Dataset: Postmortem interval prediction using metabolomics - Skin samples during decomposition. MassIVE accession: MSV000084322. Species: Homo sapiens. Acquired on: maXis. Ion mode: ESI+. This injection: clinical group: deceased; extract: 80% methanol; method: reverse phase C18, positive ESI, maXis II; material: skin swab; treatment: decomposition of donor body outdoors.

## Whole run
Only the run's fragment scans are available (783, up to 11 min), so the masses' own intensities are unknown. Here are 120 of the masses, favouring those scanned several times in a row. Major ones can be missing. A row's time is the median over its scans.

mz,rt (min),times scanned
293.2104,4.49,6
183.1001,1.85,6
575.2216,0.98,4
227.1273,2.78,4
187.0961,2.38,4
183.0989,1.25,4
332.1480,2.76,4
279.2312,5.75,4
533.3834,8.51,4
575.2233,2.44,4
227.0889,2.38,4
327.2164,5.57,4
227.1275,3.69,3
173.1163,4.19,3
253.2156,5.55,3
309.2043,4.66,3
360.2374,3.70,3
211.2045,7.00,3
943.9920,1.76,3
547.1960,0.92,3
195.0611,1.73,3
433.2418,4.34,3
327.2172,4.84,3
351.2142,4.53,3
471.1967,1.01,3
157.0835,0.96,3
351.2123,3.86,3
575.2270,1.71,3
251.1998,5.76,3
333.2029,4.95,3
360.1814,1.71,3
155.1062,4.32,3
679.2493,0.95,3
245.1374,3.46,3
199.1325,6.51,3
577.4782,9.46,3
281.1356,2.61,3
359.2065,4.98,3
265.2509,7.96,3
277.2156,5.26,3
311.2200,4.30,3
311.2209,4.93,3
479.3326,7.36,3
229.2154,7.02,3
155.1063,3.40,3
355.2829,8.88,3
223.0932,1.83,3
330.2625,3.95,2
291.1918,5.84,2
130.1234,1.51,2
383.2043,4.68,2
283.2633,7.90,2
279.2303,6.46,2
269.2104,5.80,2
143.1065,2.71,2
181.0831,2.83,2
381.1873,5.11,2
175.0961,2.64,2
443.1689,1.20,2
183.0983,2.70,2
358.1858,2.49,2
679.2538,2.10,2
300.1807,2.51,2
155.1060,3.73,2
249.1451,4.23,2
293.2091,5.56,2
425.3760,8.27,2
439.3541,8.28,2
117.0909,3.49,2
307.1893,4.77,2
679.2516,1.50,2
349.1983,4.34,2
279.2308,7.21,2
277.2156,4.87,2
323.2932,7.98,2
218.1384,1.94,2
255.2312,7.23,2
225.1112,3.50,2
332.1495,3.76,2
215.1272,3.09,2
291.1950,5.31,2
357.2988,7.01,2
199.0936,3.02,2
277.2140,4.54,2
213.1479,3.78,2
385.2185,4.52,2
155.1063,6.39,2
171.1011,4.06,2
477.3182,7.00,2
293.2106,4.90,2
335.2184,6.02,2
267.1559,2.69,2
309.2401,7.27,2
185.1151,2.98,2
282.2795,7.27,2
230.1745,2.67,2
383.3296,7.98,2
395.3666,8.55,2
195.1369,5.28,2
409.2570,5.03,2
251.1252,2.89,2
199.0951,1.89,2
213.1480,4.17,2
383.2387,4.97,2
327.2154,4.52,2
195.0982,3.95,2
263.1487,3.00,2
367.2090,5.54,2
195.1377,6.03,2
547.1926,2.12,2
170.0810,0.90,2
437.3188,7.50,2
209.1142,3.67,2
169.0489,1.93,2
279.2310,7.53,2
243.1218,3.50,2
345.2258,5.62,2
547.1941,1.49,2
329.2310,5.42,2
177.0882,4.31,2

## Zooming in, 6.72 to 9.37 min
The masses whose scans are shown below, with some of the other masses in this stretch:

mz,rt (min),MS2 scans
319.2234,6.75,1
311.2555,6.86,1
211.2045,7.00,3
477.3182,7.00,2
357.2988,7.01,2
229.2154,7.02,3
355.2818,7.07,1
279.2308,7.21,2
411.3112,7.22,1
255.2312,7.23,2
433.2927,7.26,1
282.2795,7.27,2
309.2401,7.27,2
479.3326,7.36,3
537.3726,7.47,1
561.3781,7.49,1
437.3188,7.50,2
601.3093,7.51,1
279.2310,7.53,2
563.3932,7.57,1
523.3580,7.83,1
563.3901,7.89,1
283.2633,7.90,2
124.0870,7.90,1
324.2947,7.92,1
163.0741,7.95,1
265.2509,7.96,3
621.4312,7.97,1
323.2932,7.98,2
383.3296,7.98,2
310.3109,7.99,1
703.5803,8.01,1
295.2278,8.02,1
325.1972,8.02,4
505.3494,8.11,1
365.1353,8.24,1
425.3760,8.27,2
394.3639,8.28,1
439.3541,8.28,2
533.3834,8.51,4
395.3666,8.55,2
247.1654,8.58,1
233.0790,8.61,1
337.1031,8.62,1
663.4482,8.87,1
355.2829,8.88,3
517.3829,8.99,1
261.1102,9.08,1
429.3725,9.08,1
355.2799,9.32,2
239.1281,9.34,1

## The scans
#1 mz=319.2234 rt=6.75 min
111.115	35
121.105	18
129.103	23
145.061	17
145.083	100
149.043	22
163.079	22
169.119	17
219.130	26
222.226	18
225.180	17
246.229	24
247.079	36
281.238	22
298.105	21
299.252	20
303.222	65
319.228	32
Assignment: Fragments with one fitting formula: 111.115 C8H15+.

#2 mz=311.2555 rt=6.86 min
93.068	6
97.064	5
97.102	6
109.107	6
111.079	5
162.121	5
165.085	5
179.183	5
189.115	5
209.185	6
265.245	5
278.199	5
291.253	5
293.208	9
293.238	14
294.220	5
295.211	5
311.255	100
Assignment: Ion formula probably C19H35O3+. This scan alone may not settle the call.

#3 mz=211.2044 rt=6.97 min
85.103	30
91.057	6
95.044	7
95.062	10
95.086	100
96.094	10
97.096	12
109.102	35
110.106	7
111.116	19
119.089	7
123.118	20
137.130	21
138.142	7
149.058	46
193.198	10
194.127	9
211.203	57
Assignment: Fragments with one fitting formula: 123.118 C9H15+, 111.116 C8H15+, 109.102 C8H13+.

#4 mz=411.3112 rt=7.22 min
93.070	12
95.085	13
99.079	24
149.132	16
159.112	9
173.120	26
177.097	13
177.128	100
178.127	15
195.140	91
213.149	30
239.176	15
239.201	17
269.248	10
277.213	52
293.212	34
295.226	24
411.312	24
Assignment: Ion formula probably C24H43O5+.
Annotated peaks: m/z 411.312 C24H43O5+ precursor; m/z 295.226 C18H31O3+; m/z 293.212 C18H29O3+; m/z 269.248 C17H33O2+; m/z 239.201 C15H27O2+; m/z 213.149 C12H21O3+; m/z 177.128 C12H17O+; m/z 149.132 C11H17+; m/z 95.085 C7H11+; m/z 93.070 C7H9+

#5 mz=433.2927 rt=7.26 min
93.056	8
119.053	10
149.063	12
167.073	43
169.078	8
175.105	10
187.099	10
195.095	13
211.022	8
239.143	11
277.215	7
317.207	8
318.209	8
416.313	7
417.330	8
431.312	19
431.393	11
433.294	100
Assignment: Ion formula probably C24H42NaO5+. Another ion of the same compound would help confirm this. Some main peaks are unassigned, so the spectrum may be mixed.

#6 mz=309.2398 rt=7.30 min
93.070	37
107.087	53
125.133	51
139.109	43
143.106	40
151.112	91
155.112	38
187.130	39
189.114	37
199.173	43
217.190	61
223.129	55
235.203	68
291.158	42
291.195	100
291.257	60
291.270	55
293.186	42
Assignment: Ion formula probably C19H33O3+. This scan alone may not settle the call. Some main peaks are unassigned, so the spectrum may be mixed.

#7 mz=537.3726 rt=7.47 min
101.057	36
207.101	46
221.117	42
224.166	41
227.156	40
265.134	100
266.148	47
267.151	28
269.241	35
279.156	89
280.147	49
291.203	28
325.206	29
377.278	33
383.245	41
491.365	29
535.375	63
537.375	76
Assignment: Neutral losses: CH2O2 to 491.365.

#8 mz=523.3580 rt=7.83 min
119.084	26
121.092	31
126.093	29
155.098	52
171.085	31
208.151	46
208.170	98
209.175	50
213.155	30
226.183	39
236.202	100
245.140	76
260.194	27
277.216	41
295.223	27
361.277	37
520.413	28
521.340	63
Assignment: The ion is C28H52NaO7+. Another ion of the same compound would help confirm this. Some main peaks are unassigned, so the spectrum may be mixed.

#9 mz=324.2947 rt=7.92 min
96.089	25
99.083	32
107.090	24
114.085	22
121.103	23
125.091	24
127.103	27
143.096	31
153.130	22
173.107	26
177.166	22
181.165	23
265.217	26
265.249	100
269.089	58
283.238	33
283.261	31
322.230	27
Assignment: Fragments with one fitting formula: 121.103 C9H13+.

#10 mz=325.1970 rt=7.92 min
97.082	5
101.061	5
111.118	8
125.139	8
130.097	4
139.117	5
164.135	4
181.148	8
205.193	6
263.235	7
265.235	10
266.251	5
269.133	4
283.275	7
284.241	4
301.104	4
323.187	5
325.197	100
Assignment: Fragments with one fitting formula: 111.118 C8H15+.

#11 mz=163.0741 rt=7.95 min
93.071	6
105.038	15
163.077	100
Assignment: The ion is C10H11O2+. This scan alone may not settle the call.

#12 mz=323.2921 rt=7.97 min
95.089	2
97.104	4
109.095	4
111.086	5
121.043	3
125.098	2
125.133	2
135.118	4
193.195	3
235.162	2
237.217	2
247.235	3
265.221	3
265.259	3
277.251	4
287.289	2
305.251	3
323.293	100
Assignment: Neutral losses: C2H6O to 277.251. Fragments with one fitting formula: 135.118 C10H15+, 125.133 C9H17+.

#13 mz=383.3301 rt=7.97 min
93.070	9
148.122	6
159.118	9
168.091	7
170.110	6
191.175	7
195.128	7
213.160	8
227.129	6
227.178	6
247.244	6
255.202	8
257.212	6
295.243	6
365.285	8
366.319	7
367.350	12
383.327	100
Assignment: Ion formula probably C27H43O+. Another ion of the same compound would help confirm this.

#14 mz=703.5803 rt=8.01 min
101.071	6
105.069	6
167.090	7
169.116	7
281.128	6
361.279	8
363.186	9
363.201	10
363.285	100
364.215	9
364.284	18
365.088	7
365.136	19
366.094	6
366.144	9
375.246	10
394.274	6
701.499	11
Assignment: Ion formula probably C44H79O6+. Some main peaks are unassigned, so the spectrum may be mixed.

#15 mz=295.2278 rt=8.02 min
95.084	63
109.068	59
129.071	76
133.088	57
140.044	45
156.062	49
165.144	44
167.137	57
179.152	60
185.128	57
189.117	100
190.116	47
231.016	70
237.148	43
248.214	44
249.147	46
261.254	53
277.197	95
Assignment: Ion formula probably C18H31O3+. This scan alone may not settle the call. Some main peaks are unassigned, so the spectrum may be mixed.

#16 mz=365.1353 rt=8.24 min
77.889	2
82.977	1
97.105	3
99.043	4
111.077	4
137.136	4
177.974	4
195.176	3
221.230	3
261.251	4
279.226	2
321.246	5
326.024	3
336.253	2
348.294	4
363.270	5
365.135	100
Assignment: The ion is C20H22NaO5+. Another ion of the same compound would help confirm this.

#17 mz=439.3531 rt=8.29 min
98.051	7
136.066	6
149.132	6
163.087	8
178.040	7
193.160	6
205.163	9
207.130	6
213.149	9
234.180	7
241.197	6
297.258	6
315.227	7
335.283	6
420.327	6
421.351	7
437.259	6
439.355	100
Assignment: Ion formula probably C30H47O2+. This scan alone may not settle the call.

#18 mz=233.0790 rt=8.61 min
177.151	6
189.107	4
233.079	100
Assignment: Ion formula probably C11H14NaO4+. This scan alone may not settle the call.

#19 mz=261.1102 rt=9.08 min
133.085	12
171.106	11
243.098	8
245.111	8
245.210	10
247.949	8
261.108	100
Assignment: The ion is C13H18NaO4+. Another ion of the same compound would help confirm this.

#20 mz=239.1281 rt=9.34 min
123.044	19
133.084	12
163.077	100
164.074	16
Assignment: Ion C13H19O4+, likely [M+H]+ of C13H18O4; structure open. Likely class: Benzene and substituted derivatives. This scan alone may not settle the call.
Annotated peaks: m/z 163.077 C10H11O2+; m/z 133.084 C6H13O3+; m/z 123.044 C7H7O2+
Possible structures for C13H18O4 [M+H]+ (probability): 1-(2-hydroxypropoxy)propan-2-yl benzoate, CC(O)COCC(C)OC(=O)c1ccccc1: 0.29; 3-(3-hydroxypropoxy)propyl benzoate, O=C(OCCCOCCCO)c1ccccc1: 0.10; 2-(2-hydroxypropoxy)propyl benzoate, CC(O)COC(C)COC(=O)c1ccccc1: 0.05; 1-(1-hydroxypropan-2-yloxy)propan-2-yl benzoate, CC(CO)OCC(C)OC(=O)c1ccccc1: 0.05; 2-(1-hydroxypropan-2-yloxy)propyl benzoate, CC(CO)OC(C)COC(=O)c1ccccc1: 0.03; none of these: 0.48

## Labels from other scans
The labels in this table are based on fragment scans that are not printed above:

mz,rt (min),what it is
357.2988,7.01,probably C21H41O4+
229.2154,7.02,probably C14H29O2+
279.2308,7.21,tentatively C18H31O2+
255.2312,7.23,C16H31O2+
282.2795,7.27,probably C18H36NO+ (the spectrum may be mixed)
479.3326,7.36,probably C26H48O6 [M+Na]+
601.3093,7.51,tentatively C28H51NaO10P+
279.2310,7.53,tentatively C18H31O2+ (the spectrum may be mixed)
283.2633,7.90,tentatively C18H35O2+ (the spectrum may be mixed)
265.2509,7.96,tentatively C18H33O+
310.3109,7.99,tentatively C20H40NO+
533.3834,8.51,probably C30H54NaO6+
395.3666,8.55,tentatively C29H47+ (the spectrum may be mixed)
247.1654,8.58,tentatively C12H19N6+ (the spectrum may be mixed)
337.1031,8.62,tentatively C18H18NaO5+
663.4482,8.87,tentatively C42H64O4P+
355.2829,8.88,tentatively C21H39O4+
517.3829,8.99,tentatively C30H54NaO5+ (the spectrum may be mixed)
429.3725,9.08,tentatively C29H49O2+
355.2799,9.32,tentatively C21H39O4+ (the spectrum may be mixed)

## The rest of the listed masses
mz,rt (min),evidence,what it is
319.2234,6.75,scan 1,unlabelled
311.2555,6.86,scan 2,tentatively C19H35O3+
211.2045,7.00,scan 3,unlabelled
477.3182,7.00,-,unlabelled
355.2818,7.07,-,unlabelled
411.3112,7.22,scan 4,tentatively C24H43O5+
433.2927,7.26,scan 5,tentatively C24H42NaO5+ (the spectrum may be mixed)
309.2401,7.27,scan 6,tentatively C19H33O3+ (the spectrum may be mixed)
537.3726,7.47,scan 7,unlabelled
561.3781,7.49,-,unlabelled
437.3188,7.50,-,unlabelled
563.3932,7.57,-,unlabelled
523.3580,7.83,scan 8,probably C28H52NaO7+ (the spectrum may be mixed)
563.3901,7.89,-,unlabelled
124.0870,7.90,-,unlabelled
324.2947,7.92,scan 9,unlabelled
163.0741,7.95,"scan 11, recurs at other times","probably C10H11O2+ (perhaps background, or a peak's tail)"
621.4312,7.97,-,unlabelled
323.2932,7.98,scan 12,unlabelled
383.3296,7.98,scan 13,tentatively C27H43O+
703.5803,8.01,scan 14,tentatively C44H79O6+ (the spectrum may be mixed)
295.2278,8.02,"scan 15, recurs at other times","tentatively C18H31O3+ (the spectrum may be mixed) (perhaps background, or a peak's tail)"
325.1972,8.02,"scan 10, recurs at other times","unlabelled (perhaps background, or a peak's tail)"
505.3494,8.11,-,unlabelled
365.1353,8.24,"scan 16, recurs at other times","probably C20H22NaO5+ (perhaps background, or a peak's tail)"
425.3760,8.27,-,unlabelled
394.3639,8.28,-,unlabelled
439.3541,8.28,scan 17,tentatively C30H47O2+
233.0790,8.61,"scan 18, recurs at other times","tentatively C11H14NaO4+ (perhaps background, or a peak's tail)"
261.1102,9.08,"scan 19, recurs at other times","probably C13H18NaO4+ (perhaps background, or a peak's tail)"
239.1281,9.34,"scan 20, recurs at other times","probably C13H18O4 [M+H]+ (perhaps background, or a peak's tail)"